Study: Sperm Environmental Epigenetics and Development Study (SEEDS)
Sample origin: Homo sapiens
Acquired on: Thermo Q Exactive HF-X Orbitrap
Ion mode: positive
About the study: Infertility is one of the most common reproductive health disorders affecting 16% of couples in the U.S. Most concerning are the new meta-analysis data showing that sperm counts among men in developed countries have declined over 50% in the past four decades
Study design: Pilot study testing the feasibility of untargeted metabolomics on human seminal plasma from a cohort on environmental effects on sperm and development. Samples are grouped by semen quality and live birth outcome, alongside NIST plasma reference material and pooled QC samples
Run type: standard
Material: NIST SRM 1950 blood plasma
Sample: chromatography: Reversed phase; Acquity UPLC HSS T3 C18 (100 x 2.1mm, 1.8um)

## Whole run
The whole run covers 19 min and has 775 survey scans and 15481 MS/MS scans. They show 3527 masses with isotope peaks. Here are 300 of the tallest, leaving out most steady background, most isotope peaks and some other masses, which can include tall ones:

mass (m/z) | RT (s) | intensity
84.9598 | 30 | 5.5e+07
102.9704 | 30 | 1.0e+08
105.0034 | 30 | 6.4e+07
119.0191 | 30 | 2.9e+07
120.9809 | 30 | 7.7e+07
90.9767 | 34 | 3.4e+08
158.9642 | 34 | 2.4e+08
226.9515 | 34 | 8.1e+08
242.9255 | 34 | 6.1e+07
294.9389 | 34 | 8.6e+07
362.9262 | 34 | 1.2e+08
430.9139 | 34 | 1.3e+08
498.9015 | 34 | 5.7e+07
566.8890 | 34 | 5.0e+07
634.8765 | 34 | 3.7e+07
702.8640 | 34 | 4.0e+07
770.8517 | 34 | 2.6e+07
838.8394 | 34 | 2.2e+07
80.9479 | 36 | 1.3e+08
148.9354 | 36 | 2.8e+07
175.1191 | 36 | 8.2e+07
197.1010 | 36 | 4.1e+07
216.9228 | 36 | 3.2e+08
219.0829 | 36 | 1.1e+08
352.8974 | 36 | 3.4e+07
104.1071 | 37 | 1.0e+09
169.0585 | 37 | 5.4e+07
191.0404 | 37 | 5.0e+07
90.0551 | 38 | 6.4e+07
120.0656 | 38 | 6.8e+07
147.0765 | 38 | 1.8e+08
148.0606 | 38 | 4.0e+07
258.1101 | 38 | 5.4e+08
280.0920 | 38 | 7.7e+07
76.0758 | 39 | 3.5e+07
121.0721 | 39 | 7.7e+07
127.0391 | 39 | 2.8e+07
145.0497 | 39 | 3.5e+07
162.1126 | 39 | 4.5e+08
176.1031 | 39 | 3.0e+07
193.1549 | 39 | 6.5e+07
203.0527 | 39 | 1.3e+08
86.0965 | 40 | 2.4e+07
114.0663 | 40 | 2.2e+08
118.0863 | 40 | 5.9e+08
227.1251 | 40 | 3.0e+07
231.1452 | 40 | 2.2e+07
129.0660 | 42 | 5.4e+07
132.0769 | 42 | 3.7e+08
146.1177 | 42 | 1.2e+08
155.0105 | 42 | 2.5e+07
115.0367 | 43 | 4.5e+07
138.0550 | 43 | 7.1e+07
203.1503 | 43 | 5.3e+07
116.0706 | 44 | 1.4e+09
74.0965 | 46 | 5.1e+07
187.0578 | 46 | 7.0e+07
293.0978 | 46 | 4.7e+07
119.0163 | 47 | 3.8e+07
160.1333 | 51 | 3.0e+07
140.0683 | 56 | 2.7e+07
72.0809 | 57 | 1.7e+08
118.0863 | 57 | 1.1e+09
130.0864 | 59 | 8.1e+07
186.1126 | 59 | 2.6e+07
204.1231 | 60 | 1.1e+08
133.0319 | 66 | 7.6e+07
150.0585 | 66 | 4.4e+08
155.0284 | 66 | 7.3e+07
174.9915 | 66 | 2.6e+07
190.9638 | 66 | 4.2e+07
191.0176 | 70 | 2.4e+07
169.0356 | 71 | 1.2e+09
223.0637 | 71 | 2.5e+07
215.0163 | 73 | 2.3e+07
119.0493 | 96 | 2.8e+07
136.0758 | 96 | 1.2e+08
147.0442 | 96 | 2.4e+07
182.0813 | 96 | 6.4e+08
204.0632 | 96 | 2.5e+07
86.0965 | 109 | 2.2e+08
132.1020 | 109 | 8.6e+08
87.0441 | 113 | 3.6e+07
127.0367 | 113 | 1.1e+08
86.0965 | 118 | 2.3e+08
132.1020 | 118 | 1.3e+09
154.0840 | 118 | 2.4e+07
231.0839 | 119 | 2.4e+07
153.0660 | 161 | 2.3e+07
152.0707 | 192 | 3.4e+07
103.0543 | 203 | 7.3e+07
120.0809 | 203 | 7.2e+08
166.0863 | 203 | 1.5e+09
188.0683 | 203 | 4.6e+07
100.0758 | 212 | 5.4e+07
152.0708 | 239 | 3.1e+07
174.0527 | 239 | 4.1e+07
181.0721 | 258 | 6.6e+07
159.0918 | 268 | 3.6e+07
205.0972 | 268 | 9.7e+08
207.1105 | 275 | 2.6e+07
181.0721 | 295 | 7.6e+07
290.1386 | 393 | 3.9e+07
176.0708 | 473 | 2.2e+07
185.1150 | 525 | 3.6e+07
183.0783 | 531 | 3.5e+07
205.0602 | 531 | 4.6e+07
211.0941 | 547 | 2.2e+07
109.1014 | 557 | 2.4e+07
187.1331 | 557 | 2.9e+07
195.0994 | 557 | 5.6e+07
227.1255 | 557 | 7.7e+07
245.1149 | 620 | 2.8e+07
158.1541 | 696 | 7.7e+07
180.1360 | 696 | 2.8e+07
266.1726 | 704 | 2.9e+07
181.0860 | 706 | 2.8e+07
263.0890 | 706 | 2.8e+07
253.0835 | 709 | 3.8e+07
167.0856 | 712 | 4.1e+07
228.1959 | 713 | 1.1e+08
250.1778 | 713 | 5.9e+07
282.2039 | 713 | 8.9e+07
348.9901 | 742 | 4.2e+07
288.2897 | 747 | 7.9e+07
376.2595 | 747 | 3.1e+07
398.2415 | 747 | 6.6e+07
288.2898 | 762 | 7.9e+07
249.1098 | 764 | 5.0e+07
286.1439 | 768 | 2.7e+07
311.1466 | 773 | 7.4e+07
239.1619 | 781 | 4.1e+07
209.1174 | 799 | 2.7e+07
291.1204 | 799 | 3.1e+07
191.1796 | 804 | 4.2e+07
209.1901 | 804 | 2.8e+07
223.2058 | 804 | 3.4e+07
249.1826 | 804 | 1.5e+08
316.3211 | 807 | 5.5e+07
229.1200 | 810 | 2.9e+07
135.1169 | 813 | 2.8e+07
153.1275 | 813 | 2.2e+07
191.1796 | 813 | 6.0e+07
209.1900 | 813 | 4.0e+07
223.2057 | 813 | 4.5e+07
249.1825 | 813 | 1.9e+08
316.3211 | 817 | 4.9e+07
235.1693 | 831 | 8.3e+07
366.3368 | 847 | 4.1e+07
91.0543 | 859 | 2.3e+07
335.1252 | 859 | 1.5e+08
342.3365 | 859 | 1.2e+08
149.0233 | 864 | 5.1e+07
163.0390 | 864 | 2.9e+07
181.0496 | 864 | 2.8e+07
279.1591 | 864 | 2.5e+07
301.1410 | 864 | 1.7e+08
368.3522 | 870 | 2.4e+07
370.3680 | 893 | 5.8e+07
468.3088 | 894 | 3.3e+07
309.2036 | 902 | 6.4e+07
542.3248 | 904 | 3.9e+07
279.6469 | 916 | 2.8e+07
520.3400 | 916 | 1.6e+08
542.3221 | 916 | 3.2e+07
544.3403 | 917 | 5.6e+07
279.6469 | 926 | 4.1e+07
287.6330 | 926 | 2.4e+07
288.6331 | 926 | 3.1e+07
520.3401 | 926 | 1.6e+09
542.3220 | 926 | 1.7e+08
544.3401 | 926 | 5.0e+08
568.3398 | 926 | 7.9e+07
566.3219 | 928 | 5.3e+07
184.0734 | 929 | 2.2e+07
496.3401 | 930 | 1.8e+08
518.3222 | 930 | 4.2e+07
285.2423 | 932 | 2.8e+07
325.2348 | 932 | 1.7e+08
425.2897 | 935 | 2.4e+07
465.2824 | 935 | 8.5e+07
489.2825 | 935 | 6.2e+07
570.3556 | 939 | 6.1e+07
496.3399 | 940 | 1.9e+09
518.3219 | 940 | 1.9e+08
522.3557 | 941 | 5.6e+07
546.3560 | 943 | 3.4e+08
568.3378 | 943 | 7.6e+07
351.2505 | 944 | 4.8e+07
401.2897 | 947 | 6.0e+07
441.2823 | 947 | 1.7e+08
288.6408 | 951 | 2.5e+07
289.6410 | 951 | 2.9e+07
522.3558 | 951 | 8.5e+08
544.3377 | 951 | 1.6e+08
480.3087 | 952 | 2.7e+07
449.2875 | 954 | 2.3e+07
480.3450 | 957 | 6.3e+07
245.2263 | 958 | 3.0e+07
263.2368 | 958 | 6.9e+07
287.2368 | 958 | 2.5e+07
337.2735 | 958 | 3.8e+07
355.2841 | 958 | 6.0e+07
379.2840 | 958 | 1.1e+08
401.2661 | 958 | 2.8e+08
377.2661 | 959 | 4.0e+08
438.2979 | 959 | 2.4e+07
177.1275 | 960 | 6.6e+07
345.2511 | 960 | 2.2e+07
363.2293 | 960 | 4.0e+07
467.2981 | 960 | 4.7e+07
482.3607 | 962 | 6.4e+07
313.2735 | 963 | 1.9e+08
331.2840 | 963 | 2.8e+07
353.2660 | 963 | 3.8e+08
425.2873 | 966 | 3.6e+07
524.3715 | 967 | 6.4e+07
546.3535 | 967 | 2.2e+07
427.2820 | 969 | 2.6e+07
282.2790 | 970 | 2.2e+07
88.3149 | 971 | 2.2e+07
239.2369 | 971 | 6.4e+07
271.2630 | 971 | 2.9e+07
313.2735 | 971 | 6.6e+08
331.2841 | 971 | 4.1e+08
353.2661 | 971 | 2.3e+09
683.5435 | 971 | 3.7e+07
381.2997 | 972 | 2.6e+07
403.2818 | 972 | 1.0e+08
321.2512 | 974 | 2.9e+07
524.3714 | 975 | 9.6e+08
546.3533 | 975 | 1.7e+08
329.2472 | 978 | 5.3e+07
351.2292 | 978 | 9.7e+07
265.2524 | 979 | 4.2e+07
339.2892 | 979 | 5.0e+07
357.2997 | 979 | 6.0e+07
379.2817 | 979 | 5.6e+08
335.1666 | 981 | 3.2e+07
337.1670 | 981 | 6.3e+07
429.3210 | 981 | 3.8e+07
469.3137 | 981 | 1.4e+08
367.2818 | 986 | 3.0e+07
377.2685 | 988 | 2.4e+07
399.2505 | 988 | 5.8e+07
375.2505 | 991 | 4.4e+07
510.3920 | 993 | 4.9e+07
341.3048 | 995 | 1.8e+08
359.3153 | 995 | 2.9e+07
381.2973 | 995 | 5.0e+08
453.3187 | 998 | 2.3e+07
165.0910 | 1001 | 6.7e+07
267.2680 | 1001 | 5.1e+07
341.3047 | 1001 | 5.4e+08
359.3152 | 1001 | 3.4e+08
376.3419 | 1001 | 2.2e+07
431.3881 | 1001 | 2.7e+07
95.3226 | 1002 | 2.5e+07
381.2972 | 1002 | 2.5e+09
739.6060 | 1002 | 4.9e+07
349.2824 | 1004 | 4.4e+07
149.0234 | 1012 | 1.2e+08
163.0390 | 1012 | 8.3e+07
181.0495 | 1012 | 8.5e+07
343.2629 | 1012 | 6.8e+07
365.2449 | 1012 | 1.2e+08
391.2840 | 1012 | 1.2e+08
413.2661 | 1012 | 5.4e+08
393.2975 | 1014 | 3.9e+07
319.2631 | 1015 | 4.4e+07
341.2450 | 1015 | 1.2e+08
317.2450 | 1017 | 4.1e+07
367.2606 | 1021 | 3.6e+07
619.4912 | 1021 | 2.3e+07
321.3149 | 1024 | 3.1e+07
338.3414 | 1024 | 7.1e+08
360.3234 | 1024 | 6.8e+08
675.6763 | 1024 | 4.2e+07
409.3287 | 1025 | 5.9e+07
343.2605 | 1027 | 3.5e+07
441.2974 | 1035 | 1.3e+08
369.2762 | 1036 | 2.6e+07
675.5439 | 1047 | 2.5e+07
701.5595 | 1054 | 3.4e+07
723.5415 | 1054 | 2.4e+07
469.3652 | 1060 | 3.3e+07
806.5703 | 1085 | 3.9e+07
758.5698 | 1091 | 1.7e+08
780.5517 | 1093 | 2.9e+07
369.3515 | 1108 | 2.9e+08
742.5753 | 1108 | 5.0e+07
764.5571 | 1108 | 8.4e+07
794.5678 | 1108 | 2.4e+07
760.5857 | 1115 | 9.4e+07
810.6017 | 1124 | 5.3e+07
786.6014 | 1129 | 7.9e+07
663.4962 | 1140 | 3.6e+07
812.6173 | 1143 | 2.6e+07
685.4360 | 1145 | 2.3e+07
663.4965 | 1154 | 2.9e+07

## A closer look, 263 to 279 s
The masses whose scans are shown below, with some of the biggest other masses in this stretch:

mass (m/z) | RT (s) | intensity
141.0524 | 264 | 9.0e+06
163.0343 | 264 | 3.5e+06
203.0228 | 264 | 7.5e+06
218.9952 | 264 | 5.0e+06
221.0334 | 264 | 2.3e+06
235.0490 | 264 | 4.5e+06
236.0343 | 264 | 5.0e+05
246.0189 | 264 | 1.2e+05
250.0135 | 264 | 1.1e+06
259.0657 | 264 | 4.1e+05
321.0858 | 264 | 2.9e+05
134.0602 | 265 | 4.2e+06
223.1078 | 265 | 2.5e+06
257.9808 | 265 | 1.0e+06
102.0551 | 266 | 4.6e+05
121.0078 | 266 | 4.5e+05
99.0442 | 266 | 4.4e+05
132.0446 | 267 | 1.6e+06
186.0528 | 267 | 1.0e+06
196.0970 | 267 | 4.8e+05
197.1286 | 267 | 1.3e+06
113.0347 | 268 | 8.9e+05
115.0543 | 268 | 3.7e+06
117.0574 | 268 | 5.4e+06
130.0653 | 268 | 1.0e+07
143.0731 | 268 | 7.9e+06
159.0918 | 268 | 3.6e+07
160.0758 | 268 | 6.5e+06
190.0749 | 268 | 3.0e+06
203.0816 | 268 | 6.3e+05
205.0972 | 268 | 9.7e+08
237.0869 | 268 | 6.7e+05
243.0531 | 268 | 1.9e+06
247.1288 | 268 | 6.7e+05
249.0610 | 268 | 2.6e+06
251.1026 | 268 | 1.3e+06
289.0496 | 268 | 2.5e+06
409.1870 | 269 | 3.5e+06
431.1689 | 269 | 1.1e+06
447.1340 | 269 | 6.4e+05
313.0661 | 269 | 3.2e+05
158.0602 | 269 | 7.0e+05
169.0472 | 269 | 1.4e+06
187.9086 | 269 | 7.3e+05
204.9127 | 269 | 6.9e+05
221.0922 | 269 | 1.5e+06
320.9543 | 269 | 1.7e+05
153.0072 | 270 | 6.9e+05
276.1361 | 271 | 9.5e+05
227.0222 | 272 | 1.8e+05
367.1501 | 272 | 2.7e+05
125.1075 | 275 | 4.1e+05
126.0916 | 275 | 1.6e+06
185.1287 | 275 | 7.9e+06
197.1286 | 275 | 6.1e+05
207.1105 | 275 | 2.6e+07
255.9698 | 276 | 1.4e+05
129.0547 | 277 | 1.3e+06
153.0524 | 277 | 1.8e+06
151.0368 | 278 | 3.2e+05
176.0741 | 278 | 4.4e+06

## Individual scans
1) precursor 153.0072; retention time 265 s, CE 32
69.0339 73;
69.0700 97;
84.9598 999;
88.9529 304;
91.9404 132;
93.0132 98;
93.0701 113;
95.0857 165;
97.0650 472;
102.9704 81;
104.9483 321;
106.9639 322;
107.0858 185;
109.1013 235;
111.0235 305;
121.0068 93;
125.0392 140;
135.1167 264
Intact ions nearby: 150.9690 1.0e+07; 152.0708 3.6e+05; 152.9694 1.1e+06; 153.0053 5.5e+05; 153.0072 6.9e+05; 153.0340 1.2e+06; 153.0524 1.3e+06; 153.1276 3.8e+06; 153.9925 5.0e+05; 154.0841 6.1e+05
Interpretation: No confident match or formula. The spectrum may be mixed.

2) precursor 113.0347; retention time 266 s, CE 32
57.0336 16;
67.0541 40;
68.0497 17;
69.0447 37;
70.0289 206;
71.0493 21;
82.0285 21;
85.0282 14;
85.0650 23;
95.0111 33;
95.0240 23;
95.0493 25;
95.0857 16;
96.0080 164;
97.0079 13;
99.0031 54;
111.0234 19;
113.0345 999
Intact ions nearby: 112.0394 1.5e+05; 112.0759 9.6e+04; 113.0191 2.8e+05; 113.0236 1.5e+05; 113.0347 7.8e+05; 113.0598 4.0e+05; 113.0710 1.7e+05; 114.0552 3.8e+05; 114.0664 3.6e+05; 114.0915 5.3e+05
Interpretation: Tentatively Uracil, O=c1cc[nH]c(=O)[nH]1 (C4H4N2O2, [M+H]+). The spectrum may be mixed.
Structure candidates for C4H4N2O2 [M+H]+, most likely first:
- Uracil, O=c1cc[nH]c(=O)[nH]1: 0.67
- something else: 0.33
Peak assignments:
- 57.0336 C3H5O+ (loss of CN2O)
- 69.0447 C3H5N2+ (loss of CO2)
- 70.0289 C3H4NO+ (loss of HNCO)
- 95.0240 C4H3N2O+ (loss of H2O)
- 96.0080 C4H2NO2+ (loss of NH3)
- 113.0345 C4H5N2O2+ precursor

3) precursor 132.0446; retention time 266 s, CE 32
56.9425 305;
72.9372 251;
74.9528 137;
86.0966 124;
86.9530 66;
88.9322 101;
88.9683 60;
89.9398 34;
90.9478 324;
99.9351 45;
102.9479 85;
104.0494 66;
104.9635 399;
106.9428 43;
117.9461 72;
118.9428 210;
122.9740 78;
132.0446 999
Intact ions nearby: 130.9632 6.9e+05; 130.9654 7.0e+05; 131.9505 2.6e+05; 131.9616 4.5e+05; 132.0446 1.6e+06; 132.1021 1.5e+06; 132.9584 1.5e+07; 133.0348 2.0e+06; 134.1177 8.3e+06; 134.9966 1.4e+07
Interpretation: Best ion formula, uncertain: C8H6NO+. May be an in-source fragment. Some main peaks are unassigned, so the spectrum may be mixed. The spectrum may be mixed.

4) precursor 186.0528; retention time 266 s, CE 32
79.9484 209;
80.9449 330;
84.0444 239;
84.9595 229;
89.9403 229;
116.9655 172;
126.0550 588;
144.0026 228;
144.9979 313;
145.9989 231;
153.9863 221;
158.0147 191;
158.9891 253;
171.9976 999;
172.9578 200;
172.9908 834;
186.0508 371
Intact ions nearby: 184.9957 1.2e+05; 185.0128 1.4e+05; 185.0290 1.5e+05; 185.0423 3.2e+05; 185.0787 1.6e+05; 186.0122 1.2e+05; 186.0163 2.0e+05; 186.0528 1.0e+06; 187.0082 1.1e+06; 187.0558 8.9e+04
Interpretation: Best ion formula, uncertain: C9H9NNaO2+. This ion alone may not settle the call. Some main peaks are unassigned, so the spectrum may be mixed.

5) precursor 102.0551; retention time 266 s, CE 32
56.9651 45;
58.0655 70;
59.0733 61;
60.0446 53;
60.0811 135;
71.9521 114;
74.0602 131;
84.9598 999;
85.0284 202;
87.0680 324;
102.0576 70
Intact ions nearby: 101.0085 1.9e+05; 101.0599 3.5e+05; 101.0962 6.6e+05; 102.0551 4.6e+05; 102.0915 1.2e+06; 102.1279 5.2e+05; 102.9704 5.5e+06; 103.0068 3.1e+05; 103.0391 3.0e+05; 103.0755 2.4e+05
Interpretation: Likely formula C4H7NO2 ([M+H]+, ion C4H8NO2+). The spectrum may be mixed.

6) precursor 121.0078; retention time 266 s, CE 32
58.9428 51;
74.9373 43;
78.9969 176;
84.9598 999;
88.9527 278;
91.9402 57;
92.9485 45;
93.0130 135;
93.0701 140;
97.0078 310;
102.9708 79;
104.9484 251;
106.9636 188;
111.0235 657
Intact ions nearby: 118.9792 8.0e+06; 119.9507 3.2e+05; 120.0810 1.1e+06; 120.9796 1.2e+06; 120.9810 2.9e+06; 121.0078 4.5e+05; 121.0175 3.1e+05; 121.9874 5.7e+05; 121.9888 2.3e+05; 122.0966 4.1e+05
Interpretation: Reads as inorganic or metal-containing ion. This scan alone may not settle the call. The spectrum may be mixed.

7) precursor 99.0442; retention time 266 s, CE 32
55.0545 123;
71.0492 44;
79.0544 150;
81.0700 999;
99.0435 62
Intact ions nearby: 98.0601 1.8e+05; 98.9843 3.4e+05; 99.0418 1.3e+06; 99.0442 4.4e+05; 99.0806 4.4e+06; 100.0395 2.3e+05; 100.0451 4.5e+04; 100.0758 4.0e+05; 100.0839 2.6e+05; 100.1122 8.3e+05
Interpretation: Best ion formula, uncertain: C5H7O2+. This scan alone may not settle the call. Some main peaks are unassigned, so the spectrum may be mixed. The spectrum may be mixed.

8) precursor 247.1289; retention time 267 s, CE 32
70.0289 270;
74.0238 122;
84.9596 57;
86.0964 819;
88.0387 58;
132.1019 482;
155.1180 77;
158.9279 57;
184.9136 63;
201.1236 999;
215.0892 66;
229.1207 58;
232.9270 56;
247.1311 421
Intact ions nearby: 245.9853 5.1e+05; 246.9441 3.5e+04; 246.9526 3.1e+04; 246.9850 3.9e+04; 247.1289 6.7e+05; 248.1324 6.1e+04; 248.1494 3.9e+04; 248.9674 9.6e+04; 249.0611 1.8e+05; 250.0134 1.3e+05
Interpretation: Likely formula C10H18N2O5 ([M+H]+, ion C10H19N2O5+).
Structure candidates for C10H18N2O5 [M+H]+, most likely first:
- beta-Aspartylleucine, CC(C)CC(NC(=O)CC(N)C(=O)O)C(=O)O: 0.43
- Asp-Ile, CCC(C)C(NC(=O)C(N)CC(=O)O)C(=O)O: 0.03
- something else: 0.54
Peak assignments:
- 70.0289 C3H4NO+ (loss of C7H15NO4)
- 74.0238 C2H4NO2+ (loss of C8H15NO3)
- 86.0964 C5H12N+ (loss of C5H7NO5)
- 88.0387 C3H6NO2+ (loss of C7H13NO3)
- 132.1019 C6H14NO2+ (loss of C4H5NO3)
- 155.1180 C8H15N2O+ (loss of C2H4O4)
- 201.1236 C9H17N2O3+ (loss of CH2O2)
- 247.1311 C10H19N2O5+ precursor

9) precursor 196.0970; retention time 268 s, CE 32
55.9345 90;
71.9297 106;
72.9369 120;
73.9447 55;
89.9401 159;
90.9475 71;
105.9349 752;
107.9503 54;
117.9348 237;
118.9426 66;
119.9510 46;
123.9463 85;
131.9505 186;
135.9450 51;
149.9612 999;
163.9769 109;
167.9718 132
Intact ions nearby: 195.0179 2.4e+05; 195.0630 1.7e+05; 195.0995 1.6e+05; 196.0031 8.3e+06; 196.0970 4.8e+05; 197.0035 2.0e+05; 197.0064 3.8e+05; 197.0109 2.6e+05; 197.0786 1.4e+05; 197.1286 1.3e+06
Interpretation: Best ion formula, uncertain: C10H14NO3+. Some main peaks are unassigned, so the spectrum may be mixed. The spectrum may be mixed.

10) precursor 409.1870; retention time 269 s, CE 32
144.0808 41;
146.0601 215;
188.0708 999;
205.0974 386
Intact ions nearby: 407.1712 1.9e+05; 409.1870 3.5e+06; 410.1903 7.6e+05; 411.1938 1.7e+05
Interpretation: The ion is C22H25N4O4+. Class: Indoles and derivatives.
Peak assignments:
- 144.0808 C10H10N+
- 146.0601 C9H8NO+
- 188.0708 C11H10NO2+
- 205.0974 C11H13N2O2+

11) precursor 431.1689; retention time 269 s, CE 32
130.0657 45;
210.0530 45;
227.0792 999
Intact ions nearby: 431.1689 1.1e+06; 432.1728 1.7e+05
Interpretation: The ion is C22H24N4NaO4+.
Peak assignments:
- 130.0657 C9H8N+
- 210.0530 C11H9NNaO2+
- 227.0792 C11H12N2NaO2+

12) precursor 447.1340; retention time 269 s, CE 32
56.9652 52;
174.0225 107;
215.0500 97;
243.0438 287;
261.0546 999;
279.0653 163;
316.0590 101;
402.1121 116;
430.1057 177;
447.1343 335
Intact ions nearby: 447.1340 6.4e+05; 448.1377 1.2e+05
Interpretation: Losses from the precursor: CH3NO to 402.1121. Tentative formulas, best first: C20H23N4O6S+, score 0.35.

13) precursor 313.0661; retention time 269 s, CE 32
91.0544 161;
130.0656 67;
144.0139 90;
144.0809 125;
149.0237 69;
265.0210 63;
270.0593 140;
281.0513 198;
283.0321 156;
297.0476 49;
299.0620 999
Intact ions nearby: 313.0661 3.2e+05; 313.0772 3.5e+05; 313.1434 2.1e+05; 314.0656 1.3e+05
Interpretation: Small ions: 144.0809 C10H10N+, 130.0656 C9H8N+, 91.0544 C7H7+. The spectrum may be mixed.

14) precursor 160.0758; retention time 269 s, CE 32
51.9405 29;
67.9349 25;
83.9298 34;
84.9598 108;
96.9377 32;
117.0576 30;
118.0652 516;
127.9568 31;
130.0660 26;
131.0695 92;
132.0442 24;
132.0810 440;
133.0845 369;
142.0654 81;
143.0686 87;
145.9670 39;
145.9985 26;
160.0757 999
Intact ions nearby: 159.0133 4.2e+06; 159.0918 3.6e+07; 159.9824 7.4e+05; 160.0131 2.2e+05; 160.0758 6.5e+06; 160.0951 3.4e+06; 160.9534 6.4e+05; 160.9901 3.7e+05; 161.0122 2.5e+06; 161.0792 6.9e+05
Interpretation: The ion is C10H10NO+. This ion alone may not settle the call.
Peak assignments:
- 118.0652 C8H8N+ (loss of C2H2O)
- 130.0660 C9H8N+ (loss of CH2O)
- 132.0442 C8H6NO+ (loss of C2H4)
- 132.0810 C9H10N+ (loss of CO)
- 142.0654 C10H8N+ (loss of H2O)
- 160.0757 C10H10NO+ precursor

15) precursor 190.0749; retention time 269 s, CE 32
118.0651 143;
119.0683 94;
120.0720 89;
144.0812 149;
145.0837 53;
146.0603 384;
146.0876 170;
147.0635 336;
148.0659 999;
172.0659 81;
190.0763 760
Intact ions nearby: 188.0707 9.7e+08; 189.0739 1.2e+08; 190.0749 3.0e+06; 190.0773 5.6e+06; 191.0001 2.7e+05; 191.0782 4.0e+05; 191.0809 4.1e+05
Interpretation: Small ions: 144.0812 C10H10N+, 118.0651 C8H8N+.

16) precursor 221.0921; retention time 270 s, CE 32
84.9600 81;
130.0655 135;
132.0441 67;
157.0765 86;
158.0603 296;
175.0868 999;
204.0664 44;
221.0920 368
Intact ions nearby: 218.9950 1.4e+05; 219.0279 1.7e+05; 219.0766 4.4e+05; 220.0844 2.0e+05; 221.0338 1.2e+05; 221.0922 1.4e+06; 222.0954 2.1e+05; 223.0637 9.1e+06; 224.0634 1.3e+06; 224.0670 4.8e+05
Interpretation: Likely formula C11H12N2O3 ([M+H]+, ion C11H13N2O3+).
Structure candidates for C11H12N2O3 [M+H]+, most likely first:
- Oxindolylalanine, NC(CC1C(=O)Nc2ccccc21)C(=O)O: 0.38
- O=C(O)C1CC2c3ccccc3NOC2N1: 0.04
- 2-(3-amino-2-oxo-3,4-dihydro-1H-quinolin-4-yl)acetic acid, NC1C(=O)Nc2ccccc2C1CC(=O)O: 0.04
- O=C(O)C1CC2(O)c3ccccc3NC2N1: 0.03
- something else: 0.51
Peak assignments:
- 130.0655 C9H8N+ (loss of C2H5NO3)
- 132.0441 C8H6NO+ (loss of C3H7NO2)
- 157.0765 C10H9N2+ (loss of CH2O2 + H2O)
- 158.0603 C10H8NO+ (loss of CH5NO2)
- 175.0868 C10H11N2O+ (loss of CH2O2)
- 204.0664 C11H10NO3+ (loss of NH3)
- 221.0920 C11H13N2O3+ precursor

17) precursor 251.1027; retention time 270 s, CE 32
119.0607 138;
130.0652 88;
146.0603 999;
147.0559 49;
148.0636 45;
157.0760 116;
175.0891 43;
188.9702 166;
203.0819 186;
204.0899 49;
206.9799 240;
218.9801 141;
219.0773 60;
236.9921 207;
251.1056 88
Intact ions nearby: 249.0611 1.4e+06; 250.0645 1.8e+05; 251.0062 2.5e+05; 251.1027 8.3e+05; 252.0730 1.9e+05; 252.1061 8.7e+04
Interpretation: Best ion formula, uncertain: C12H15N2O4+.
Peak assignments:
- 119.0607 C7H7N2+ (loss of C5H8O4)
- 130.0652 C9H8N+ (loss of C3H7NO4)
- 146.0603 C9H8NO+ (loss of C3H7NO3)
- 147.0559 C8H7N2O+ (loss of C4H8O3)
- 157.0760 C10H9N2+ (loss of C2H6O4)
- 203.0819 C11H11N2O2+ (loss of CH4O2)
- 219.0773 C11H11N2O3+ (loss of CH4O)
- 251.1056 C12H15N2O4+ precursor

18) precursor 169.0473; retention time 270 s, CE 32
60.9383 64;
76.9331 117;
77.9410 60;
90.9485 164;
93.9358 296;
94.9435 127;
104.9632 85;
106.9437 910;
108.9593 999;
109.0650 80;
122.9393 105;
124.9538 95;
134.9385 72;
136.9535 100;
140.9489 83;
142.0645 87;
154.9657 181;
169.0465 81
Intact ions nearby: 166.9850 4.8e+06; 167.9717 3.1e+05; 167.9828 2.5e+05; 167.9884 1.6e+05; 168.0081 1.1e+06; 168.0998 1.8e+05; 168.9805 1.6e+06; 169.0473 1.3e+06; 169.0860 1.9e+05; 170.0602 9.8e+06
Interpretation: Best ion formula, uncertain: C6H10NaO4+. This ion alone may not settle the call. Some main peaks are unassigned, so the spectrum may be mixed. The spectrum may be mixed.

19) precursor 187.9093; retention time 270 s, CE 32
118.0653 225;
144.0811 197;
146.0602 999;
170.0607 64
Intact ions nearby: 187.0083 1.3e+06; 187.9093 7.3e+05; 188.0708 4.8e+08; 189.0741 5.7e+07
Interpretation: No confident match or formula. The spectrum may be mixed.

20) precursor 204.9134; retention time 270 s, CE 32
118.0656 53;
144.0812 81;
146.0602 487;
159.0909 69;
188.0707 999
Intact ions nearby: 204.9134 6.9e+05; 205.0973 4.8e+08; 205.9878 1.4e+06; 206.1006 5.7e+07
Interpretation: No annotation. The spectrum may be mixed.

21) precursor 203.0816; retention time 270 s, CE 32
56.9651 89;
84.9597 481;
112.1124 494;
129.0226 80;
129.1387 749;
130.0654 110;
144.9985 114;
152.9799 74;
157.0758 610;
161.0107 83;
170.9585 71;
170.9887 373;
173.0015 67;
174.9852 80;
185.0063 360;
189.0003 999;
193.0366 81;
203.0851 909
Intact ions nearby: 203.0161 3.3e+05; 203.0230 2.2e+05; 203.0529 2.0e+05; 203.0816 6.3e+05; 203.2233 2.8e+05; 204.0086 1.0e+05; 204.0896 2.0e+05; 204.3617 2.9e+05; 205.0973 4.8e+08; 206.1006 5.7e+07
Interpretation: Appears at about the same time as scan 17, which has this ion among its fragments, so it may be a piece formed before the scan. From this scan alone: Losses from the precursor: CH2O2 to 157.0758. Small ions: 157.0758 C10H9N2+, 130.0654 C9H8N+. The spectrum may be mixed.

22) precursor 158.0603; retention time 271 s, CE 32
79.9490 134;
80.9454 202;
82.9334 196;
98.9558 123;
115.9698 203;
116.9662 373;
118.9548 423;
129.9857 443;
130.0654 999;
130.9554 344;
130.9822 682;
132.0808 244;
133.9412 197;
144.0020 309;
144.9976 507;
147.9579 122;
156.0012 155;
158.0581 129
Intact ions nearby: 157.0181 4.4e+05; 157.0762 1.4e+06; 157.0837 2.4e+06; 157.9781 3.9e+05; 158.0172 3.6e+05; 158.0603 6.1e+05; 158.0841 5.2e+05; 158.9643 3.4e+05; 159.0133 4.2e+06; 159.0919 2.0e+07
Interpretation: Comes out with scan 16, whose fragments include this mass, so it may be a piece broken off in the ion source. Going by this scan only: The ion is C10H8NO+. May be an in-source fragment. Some main peaks are unassigned, so the spectrum may be mixed. The spectrum may be mixed.

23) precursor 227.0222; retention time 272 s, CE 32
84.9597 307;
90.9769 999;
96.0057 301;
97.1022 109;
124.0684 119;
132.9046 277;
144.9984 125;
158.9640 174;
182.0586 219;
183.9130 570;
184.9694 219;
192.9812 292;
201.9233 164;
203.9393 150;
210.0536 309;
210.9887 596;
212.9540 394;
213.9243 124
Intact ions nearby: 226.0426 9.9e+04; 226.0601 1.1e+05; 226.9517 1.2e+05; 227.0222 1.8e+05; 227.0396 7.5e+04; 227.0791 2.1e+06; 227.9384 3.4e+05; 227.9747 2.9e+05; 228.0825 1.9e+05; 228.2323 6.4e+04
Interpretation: Reads as inorganic or metal-containing ion. This scan alone may not settle the call. The spectrum may be mixed.

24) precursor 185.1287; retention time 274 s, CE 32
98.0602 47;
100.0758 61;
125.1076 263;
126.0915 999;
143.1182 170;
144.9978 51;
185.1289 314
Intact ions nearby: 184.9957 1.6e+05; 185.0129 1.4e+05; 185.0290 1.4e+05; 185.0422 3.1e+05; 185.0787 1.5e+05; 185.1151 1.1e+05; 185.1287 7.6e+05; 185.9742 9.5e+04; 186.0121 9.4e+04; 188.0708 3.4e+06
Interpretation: Likely N-[3-(2-oxopyrrolidin-1-yl)propyl]acetamide, CC(=O)NCCCN1CCCC1=O (C9H16N2O2, [M+H]+). The spectrum may be mixed.
Structure candidates for C9H16N2O2 [M+H]+, most likely first:
- N-[3-(2-oxopyrrolidin-1-yl)propyl]acetamide, CC(=O)NCCCN1CCCC1=O: 0.75
- something else: 0.25
Peak assignments:
- 98.0602 C5H8NO+ (loss of C4H9NO)
- 100.0758 C5H10NO+ (loss of C4H7NO)
- 125.1076 C7H13N2+ (loss of C2H4O2)
- 126.0915 C7H12NO+ (piece *CCCN1CCCC1=O)
- 143.1182 C7H15N2O+ (loss of C2H2O)
- 185.1289 C9H17N2O2+ precursor

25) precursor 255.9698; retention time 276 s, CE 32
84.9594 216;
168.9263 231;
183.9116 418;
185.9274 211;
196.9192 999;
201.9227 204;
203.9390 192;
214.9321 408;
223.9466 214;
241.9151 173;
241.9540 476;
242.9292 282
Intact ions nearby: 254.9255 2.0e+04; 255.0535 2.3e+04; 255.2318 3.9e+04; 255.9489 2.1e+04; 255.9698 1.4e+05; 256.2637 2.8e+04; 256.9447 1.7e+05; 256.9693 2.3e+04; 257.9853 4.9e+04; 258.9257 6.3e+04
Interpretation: Reads as inorganic or metal-containing ion.

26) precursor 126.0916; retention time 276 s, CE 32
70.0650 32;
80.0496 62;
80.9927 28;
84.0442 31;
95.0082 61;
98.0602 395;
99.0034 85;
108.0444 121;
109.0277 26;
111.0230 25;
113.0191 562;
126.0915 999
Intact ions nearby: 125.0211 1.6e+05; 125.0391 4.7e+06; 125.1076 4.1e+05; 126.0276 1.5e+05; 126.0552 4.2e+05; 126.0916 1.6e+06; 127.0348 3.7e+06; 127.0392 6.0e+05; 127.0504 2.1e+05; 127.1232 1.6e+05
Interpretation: Best ion formula, uncertain: C7H12NO+. May be an in-source fragment.

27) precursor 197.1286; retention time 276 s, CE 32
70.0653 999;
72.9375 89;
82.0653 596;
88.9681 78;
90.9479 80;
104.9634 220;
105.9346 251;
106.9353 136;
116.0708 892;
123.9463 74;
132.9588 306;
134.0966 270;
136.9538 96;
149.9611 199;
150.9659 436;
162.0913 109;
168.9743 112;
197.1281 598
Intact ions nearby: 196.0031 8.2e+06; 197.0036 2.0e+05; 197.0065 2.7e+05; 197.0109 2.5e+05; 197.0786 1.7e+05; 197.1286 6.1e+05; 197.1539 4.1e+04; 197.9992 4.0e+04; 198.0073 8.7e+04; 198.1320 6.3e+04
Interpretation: Best ion formula, uncertain: C10H17N2O2+. The spectrum may be mixed.
Peak assignments:
- 70.0653 C4H8N+ (loss of C6H9NO2)
- 82.0653 C5H8N+ (loss of C5H9NO2)
- 116.0708 C5H10NO2+ (loss of C5H7N)
- 134.0966 C9H12N+ (loss of CH5NO2)
- 162.0913 C10H12NO+ (loss of H2O + NH3)
- 197.1281 C10H17N2O2+ precursor

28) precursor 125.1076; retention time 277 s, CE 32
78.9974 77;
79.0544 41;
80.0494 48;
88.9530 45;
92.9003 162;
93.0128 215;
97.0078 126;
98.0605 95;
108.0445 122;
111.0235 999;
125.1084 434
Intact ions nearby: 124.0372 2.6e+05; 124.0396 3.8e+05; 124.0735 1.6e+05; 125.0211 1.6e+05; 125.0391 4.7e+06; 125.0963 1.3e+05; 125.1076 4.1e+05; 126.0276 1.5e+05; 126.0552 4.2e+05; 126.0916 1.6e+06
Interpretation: The ion is C7H13N2+. This ion alone may not settle the call. Some main peaks are unassigned, so the spectrum may be mixed. The spectrum may be mixed.

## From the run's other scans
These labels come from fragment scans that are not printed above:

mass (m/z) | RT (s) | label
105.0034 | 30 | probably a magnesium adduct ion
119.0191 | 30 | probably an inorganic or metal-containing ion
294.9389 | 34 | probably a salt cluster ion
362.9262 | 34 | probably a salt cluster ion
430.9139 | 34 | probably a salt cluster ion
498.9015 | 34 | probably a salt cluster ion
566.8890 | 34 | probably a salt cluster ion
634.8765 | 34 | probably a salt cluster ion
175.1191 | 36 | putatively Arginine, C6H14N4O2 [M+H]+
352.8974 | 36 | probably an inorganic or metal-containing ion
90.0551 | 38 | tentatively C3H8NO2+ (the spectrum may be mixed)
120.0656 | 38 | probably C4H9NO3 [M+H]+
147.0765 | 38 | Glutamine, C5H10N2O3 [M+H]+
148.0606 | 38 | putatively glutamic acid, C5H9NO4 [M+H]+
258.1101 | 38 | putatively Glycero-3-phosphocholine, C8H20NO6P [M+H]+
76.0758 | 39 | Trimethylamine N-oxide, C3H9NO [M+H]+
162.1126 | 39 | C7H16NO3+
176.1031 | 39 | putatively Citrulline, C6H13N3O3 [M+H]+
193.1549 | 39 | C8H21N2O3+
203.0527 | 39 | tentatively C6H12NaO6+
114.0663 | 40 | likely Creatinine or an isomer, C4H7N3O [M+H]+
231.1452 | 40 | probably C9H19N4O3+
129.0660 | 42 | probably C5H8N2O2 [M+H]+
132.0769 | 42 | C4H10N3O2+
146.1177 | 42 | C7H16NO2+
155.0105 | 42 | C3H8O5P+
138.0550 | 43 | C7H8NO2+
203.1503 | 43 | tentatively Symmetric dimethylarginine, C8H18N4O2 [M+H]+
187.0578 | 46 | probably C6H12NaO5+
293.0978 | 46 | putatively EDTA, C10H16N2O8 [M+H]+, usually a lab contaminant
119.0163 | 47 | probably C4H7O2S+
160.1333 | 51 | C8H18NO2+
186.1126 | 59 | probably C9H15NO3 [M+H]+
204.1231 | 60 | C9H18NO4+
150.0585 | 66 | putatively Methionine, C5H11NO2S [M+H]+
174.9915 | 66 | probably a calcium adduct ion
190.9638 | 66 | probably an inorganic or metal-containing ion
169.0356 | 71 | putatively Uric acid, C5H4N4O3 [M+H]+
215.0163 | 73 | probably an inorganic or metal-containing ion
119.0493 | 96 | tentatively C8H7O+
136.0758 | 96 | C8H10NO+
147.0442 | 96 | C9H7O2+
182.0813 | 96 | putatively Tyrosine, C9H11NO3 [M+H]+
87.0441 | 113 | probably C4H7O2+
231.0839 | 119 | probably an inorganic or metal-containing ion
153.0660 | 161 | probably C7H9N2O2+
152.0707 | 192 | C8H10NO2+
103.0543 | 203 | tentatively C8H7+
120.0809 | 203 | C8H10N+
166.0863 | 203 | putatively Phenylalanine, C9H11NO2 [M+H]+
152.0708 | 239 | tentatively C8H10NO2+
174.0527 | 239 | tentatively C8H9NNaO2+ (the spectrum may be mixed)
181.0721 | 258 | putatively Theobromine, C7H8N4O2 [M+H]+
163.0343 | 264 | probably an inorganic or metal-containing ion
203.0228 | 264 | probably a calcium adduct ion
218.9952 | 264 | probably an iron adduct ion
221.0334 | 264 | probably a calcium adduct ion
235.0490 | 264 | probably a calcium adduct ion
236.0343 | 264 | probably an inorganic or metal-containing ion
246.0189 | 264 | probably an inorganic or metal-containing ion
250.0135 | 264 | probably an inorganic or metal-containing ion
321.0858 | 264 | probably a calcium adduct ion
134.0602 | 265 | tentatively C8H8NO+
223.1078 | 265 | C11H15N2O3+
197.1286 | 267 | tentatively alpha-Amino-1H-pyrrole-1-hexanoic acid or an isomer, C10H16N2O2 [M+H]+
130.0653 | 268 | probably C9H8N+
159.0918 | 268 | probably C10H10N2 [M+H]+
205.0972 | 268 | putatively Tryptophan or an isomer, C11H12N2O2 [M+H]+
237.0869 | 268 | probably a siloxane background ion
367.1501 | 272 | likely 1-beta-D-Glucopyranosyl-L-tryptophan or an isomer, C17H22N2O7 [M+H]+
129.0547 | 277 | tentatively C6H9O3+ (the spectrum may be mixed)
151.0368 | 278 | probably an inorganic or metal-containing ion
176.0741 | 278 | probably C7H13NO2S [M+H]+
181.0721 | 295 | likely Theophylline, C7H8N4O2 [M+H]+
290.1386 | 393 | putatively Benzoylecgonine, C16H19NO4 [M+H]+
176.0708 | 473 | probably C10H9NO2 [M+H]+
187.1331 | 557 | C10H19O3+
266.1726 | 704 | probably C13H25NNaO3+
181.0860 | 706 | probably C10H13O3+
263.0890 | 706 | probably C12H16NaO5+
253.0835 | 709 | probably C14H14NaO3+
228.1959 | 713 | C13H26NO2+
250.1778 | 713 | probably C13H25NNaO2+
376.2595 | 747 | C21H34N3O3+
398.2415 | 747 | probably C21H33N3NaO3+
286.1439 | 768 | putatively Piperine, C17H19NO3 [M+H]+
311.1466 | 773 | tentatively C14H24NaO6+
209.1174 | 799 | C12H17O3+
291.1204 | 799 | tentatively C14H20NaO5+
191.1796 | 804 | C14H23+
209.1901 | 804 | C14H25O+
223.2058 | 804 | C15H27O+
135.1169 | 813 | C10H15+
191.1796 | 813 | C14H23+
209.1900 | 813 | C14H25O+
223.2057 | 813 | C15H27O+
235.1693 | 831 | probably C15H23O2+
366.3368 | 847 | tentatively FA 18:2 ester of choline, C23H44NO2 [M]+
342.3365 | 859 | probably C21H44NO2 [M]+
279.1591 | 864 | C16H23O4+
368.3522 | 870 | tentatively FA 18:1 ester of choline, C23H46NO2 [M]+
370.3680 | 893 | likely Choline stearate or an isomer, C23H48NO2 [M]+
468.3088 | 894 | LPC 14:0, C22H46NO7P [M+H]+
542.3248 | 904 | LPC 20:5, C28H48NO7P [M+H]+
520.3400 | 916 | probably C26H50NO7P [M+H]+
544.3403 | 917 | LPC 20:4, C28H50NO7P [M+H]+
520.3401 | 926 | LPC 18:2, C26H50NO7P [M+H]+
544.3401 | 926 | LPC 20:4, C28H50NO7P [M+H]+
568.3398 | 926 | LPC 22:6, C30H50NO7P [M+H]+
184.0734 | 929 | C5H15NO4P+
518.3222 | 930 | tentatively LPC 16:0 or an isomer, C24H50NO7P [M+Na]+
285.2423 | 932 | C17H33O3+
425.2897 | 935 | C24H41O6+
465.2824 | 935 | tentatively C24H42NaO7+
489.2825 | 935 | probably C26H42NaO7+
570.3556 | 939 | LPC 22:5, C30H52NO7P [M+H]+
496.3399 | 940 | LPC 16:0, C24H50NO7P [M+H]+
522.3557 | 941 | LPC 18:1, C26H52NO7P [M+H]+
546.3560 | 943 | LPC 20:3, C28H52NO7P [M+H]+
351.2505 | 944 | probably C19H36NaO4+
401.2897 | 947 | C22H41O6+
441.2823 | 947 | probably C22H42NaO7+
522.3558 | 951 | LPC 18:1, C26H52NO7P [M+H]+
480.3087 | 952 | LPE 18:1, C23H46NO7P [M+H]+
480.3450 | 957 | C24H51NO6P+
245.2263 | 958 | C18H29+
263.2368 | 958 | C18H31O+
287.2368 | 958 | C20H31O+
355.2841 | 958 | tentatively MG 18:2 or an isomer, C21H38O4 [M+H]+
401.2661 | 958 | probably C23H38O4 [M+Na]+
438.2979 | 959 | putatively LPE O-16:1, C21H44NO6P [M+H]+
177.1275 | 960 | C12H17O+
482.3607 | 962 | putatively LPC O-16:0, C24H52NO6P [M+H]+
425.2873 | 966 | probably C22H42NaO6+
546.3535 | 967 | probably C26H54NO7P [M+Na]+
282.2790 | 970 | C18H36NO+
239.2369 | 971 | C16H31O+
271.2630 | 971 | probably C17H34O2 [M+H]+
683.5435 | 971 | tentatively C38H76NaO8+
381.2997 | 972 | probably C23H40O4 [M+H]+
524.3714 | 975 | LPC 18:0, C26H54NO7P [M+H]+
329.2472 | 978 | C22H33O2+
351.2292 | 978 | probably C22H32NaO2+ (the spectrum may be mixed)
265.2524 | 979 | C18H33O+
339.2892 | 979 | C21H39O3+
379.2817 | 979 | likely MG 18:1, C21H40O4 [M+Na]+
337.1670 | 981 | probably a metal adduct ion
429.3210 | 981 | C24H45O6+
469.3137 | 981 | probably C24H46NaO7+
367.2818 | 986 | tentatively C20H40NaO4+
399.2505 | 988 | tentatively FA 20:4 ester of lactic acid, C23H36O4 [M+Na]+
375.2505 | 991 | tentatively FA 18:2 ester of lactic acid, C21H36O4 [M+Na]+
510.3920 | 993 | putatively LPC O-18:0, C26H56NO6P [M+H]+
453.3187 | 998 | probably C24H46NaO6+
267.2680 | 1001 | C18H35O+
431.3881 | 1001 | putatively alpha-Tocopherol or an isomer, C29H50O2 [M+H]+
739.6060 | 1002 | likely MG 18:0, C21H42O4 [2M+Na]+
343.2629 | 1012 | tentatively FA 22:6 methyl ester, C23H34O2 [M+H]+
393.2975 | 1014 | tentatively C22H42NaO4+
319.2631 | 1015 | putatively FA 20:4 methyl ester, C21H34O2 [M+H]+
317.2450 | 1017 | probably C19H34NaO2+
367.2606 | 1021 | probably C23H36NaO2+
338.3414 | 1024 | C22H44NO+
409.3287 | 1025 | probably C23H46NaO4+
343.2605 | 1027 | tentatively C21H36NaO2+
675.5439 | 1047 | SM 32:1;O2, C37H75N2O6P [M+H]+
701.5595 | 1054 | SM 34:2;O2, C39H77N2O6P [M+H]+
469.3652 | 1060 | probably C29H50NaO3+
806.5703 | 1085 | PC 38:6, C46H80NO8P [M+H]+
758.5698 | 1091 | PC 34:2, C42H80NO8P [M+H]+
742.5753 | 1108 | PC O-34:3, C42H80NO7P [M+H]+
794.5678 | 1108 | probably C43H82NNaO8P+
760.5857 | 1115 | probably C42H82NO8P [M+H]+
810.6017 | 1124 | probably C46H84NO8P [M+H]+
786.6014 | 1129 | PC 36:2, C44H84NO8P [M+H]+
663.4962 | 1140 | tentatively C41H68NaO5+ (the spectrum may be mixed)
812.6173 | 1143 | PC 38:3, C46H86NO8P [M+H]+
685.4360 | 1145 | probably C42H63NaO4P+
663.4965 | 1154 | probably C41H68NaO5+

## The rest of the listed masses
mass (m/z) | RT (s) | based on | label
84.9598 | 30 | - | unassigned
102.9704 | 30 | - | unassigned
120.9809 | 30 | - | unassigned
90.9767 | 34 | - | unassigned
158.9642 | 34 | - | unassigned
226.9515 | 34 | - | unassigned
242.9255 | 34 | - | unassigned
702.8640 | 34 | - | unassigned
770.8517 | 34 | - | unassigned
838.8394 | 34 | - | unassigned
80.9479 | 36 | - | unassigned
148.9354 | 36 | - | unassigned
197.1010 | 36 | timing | probably [M+Na]+ of the molecule that gives 175.1191 (putatively Arginine)
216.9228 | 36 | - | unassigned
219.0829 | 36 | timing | probably [M+2Na-H]+ of the molecule that gives 175.1191 (putatively Arginine)
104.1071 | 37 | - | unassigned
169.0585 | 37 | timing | probably [M+Na]+ of the molecule that gives 147.0765 (Glutamine)
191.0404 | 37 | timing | probably [M+2Na-H]+ of the molecule that gives 147.0765 (Glutamine)
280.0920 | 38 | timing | probably [M+Na]+ of the molecule that gives 258.1101 (putatively Glycero-3-phosphocholine)
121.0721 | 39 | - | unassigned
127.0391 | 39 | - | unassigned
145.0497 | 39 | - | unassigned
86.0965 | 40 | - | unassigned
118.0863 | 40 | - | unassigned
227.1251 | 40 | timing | probably [2M+H]+ of the molecule that gives 114.0663 (likely Creatinine or an isomer)
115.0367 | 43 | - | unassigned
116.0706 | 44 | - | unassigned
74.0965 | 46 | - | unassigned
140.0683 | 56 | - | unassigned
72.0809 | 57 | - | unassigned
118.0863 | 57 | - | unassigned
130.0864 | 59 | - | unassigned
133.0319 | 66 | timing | probably [M+H-NH3]+ of the molecule that gives 150.0585 (putatively Methionine)
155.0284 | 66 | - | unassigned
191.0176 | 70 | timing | probably [M+Na]+ of the molecule that gives 169.0356 (putatively Uric acid)
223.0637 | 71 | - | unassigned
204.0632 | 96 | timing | probably [M+Na]+ of the molecule that gives 182.0813 (putatively Tyrosine)
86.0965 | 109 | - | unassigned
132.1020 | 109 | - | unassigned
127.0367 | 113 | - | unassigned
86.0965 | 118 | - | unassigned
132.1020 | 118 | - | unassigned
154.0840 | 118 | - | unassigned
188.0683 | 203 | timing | probably [M+Na]+ of the molecule that gives 166.0863 (putatively Phenylalanine)
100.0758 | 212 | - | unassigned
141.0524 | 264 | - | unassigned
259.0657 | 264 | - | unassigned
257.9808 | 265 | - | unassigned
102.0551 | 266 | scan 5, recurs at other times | probably C4H7NO2 [M+H]+ (the spectrum may be mixed) (perhaps background, or a peak's tail)
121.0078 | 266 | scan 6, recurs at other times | probably an inorganic or metal-containing ion (perhaps background, or a peak's tail)
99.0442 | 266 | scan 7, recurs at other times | tentatively C5H7O2+ (the spectrum may be mixed) (perhaps background, or a peak's tail)
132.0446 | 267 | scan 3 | tentatively C8H6NO+ (the spectrum may be mixed)
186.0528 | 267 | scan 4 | tentatively C9H9NNaO2+ (the spectrum may be mixed)
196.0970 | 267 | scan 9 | tentatively C10H14NO3+ (the spectrum may be mixed)
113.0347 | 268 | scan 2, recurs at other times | tentatively Uracil, C4H4N2O2 [M+H]+ (the spectrum may be mixed) (perhaps background, or a peak's tail)
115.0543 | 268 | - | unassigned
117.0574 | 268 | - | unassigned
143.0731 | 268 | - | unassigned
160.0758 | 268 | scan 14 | probably C10H10NO+
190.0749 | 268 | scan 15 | unassigned
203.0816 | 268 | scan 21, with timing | probably an in-source fragment of the molecule that gives 251.1026 (tentatively C12H15N2O4+)
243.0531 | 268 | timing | probably [M+K]+ of the molecule that gives 205.0972 (putatively Tryptophan or an isomer)
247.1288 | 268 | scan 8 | probably C10H18N2O5 [M+H]+
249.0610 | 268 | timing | probably [M+2Na-H]+ of the molecule that gives 205.0972 (putatively Tryptophan or an isomer)
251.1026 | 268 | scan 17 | tentatively C12H15N2O4+
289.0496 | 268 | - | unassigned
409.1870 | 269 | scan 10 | C22H25N4O4+
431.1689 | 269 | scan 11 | C22H24N4NaO4+
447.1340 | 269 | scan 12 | unassigned
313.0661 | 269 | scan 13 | unassigned
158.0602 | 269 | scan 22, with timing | C10H8NO+, probably an in-source fragment of the molecule that gives 221.0922 (C11H12N2O3)
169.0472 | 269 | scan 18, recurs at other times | tentatively C6H10NaO4+ (the spectrum may be mixed) (perhaps background, or a peak's tail)
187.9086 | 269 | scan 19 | unassigned
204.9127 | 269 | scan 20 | unassigned
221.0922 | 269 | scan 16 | probably C11H12N2O3 [M+H]+
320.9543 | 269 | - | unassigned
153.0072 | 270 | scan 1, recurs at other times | unassigned (perhaps background, or a peak's tail)
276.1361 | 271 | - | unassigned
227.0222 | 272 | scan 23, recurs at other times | probably an inorganic or metal-containing ion (perhaps background, or a peak's tail)
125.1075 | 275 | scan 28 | probably C7H13N2+ (the spectrum may be mixed)
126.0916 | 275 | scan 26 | tentatively C7H12NO+
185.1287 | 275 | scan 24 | likely N-[3-(2-oxopyrrolidin-1-yl)propyl]acetamide, C9H16N2O2 [M+H]+ (the spectrum may be mixed)
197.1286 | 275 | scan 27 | tentatively C10H17N2O2+ (the spectrum may be mixed)
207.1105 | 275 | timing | probably [M+Na]+ of the molecule that gives 185.1287 (likely N-[3-(2-oxopyrrolidin-1-yl)propyl]acetamide)
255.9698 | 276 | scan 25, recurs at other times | probably an inorganic or metal-containing ion (perhaps background, or a peak's tail)
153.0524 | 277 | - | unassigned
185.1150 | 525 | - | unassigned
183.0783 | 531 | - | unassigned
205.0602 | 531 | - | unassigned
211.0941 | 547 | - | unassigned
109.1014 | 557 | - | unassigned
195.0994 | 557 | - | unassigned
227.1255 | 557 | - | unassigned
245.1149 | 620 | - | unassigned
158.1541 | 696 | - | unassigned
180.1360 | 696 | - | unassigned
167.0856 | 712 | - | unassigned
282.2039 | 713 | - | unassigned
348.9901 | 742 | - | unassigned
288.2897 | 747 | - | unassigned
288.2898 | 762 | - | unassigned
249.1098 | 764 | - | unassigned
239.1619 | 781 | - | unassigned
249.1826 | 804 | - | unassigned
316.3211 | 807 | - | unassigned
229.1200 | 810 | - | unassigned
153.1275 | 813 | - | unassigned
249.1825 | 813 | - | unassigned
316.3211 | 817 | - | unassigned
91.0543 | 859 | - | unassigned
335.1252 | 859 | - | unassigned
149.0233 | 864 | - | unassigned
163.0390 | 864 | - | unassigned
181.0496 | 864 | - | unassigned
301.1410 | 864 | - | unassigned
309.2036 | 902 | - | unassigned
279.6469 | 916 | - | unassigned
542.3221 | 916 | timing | probably [M+Na]+ of the molecule that gives 520.3400 (C26H50NO7P)
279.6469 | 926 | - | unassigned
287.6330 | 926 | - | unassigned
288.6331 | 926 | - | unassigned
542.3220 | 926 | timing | probably [M+Na]+ of the molecule that gives 520.3401 (LPC 18:2)
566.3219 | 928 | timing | probably [M+Na]+ of the molecule that gives 544.3401 (LPC 20:4)
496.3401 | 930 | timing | probably [M+H]+ of the molecule that gives 518.3222 (tentatively LPC 16:0 or an isomer)
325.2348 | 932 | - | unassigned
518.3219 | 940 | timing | probably [M+Na]+ of the molecule that gives 496.3399 (LPC 16:0)
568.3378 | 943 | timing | probably [M+Na]+ of the molecule that gives 546.3560 (LPC 20:3)
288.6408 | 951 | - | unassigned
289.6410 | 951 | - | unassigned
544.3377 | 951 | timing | probably [M+Na]+ of the molecule that gives 522.3558 (LPC 18:1)
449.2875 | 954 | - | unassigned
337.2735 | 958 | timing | probably [M+H-H2O]+ of the molecule that gives 355.2841 (tentatively MG 18:2 or an isomer)
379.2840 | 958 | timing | probably [M+H]+ of the molecule that gives 401.2661 (C23H38O4)
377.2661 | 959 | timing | probably [M+Na]+ of the molecule that gives 355.2841 (tentatively MG 18:2 or an isomer)
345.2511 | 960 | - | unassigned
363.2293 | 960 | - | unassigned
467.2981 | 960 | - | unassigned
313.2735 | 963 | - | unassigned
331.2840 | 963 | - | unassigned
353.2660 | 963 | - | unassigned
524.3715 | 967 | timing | probably [M+H]+ of the molecule that gives 546.3535 (C26H54NO7P)
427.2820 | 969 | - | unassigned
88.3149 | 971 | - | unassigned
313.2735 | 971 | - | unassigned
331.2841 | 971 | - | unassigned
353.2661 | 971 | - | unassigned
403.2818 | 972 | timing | probably [M+Na]+ of the molecule that gives 381.2997 (C23H40O4)
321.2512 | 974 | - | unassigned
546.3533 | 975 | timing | probably [M+Na]+ of the molecule that gives 524.3714 (LPC 18:0)
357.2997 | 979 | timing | probably [M+H]+ of the molecule that gives 379.2817 (likely MG 18:1)
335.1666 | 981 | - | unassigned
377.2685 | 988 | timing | probably [M+H]+ of the molecule that gives 399.2505 (tentatively FA 20:4 ester of lactic acid)
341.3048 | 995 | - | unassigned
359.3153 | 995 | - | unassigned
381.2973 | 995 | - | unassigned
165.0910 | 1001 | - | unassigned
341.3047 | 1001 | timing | probably [M+H-H2O]+ of the molecule that gives 739.6060 (likely MG 18:0)
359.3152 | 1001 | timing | probably [M+H]+ of the molecule that gives 739.6060 (likely MG 18:0)
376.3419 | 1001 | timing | probably [M+NH4]+ of the molecule that gives 739.6060 (likely MG 18:0)
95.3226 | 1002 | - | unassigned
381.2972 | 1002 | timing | probably [M+Na]+ of the molecule that gives 739.6060 (likely MG 18:0)
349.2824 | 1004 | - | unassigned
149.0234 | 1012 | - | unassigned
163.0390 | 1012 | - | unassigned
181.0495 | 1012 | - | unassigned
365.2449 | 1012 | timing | probably [M+Na]+ of the molecule that gives 343.2629 (tentatively FA 22:6 methyl ester)
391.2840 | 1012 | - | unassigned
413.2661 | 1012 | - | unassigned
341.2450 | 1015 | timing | probably [M+Na]+ of the molecule that gives 319.2631 (putatively FA 20:4 methyl ester)
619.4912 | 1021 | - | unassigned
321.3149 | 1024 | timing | probably [M+H-NH3]+ of the molecule that gives 338.3414 (C22H43NO)
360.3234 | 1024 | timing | probably [M+Na]+ of the molecule that gives 338.3414 (C22H43NO)
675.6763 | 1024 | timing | probably [2M+H]+ of the molecule that gives 338.3414 (C22H43NO)
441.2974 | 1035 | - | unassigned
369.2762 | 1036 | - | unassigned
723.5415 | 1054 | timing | probably [M+Na]+ of the molecule that gives 701.5595 (SM 34:2;O2)
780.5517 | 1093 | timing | probably [M+Na]+ of the molecule that gives 758.5698 (PC 34:2)
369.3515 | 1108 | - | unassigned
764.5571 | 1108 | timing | probably [M+Na]+ of the molecule that gives 742.5753 (PC O-34:3)

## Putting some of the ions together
- At 36 s, 3 masses probably come from one molecule, putatively Arginine (C6H14N4O2): 175.1191 [M+H]+, 197.1010 [M+Na]+ and 219.0829 [M+2Na-H]+.
- At 38 s, 2 masses probably come from one molecule, putatively Glycero-3-phosphocholine (C8H20NO6P): 258.1101 [M+H]+ and 280.0920 [M+Na]+.
- At 38 s, 3 masses probably come from one molecule, Glutamine (C5H10N2O3): 147.0765 [M+H]+, 169.0585 [M+Na]+ and 191.0404 [M+2Na-H]+.
- At 40 s, 2 masses probably come from one molecule, likely Creatinine or an isomer (C4H7N3O): 114.0663 [M+H]+ and 227.1251 [2M+H]+.
- At 66 s, 2 masses probably come from one molecule, putatively Methionine (C5H11NO2S): 150.0585 [M+H]+ and 133.0319 [M+H-NH3]+.
- At 71 s, 2 masses probably come from one molecule, putatively Uric acid (C5H4N4O3): 169.0356 [M+H]+ and 191.0176 [M+Na]+.
- At 96 s, 2 masses probably come from one molecule, putatively Tyrosine (C9H11NO3): 182.0813 [M+H]+ and 204.0632 [M+Na]+.
- At 203 s, 2 masses probably come from one molecule, putatively Phenylalanine (C9H11NO2): 166.0863 [M+H]+ and 188.0683 [M+Na]+.
- At 268 s, 3 masses probably come from one molecule, putatively Tryptophan or an isomer (C11H12N2O2): 205.0972 [M+H]+, 243.0531 [M+K]+ and 249.0610 [M+2Na-H]+.
- At 269 s, 2 masses probably come from one molecule, C11H12N2O3: 221.0922 [M+H]+ and 158.0602 fragment.
- At 275 s, 2 masses probably come from one molecule, likely N-[3-(2-oxopyrrolidin-1-yl)propyl]acetamide (C9H16N2O2): 185.1287 [M+H]+ and 207.1105 [M+Na]+.
- At 916 s, 2 masses probably come from one molecule, C26H50NO7P: 520.3400 [M+H]+ and 542.3221 [M+Na]+.
- At 926 s, 2 masses probably come from one molecule, LPC 18:2 (C26H50NO7P): 520.3401 [M+H]+ and 542.3220 [M+Na]+.
- At 926 s, 2 masses probably come from one molecule, LPC 20:4 (C28H50NO7P): 544.3401 [M+H]+ and 566.3219 [M+Na]+.
- At 930 s, 2 masses probably come from one molecule, tentatively LPC 16:0 or an isomer (C24H50NO7P): 518.3222 [M+Na]+ and 496.3401 [M+H]+.
- At 940 s, 2 masses probably come from one molecule, LPC 16:0 (C24H50NO7P): 496.3399 [M+H]+ and 518.3219 [M+Na]+.
- At 943 s, 2 masses probably come from one molecule, LPC 20:3 (C28H52NO7P): 546.3560 [M+H]+ and 568.3378 [M+Na]+.
- At 951 s, 2 masses probably come from one molecule, LPC 18:1 (C26H52NO7P): 522.3558 [M+H]+ and 544.3377 [M+Na]+.
- At 958 s, 3 masses probably come from one molecule, tentatively MG 18:2 or an isomer (C21H38O4): 355.2841 [M+H]+, 377.2661 [M+Na]+ and 337.2735 [M+H-H2O]+.
- At 958 s, 2 masses probably come from one molecule, C23H38O4: 401.2661 [M+Na]+ and 379.2840 [M+H]+.
- At 967 s, 2 masses probably come from one molecule, C26H54NO7P: 546.3535 [M+Na]+ and 524.3715 [M+H]+.
- At 972 s, 2 masses probably come from one molecule, C23H40O4: 381.2997 [M+H]+ and 403.2818 [M+Na]+.
- At 975 s, 2 masses probably come from one molecule, LPC 18:0 (C26H54NO7P): 524.3714 [M+H]+ and 546.3533 [M+Na]+.
- At 979 s, 2 masses probably come from one molecule, likely MG 18:1 (C21H40O4): 379.2817 [M+Na]+ and 357.2997 [M+H]+.
- At 988 s, 2 masses probably come from one molecule, tentatively FA 20:4 ester of lactic acid (C23H36O4): 399.2505 [M+Na]+ and 377.2685 [M+H]+.
- At 1002 s, 5 masses probably come from one molecule, likely MG 18:0 (C21H42O4): 739.6060 [2M+Na]+, 359.3152 [M+H]+, 381.2972 [M+Na]+, 376.3419 [M+NH4]+ and 341.3047 [M+H-H2O]+.
- At 1012 s, 2 masses probably come from one molecule, tentatively FA 22:6 methyl ester (C23H34O2): 343.2629 [M+H]+ and 365.2449 [M+Na]+.
- At 1015 s, 2 masses probably come from one molecule, putatively FA 20:4 methyl ester (C21H34O2): 319.2631 [M+H]+ and 341.2450 [M+Na]+.
- At 1024 s, 4 masses probably come from one molecule, C22H43NO: 338.3414 [M+H]+, 360.3234 [M+Na]+, 675.6763 [2M+H]+ and 321.3149 [M+H-NH3]+.
- At 1054 s, 2 masses probably come from one molecule, SM 34:2;O2 (C39H77N2O6P): 701.5595 [M+H]+ and 723.5415 [M+Na]+.
- At 1091 s, 2 masses probably come from one molecule, PC 34:2 (C42H80NO8P): 758.5698 [M+H]+ and 780.5517 [M+Na]+.
- At 1108 s, 2 masses probably come from one molecule, PC O-34:3 (C42H80NO7P): 742.5753 [M+H]+ and 764.5571 [M+Na]+.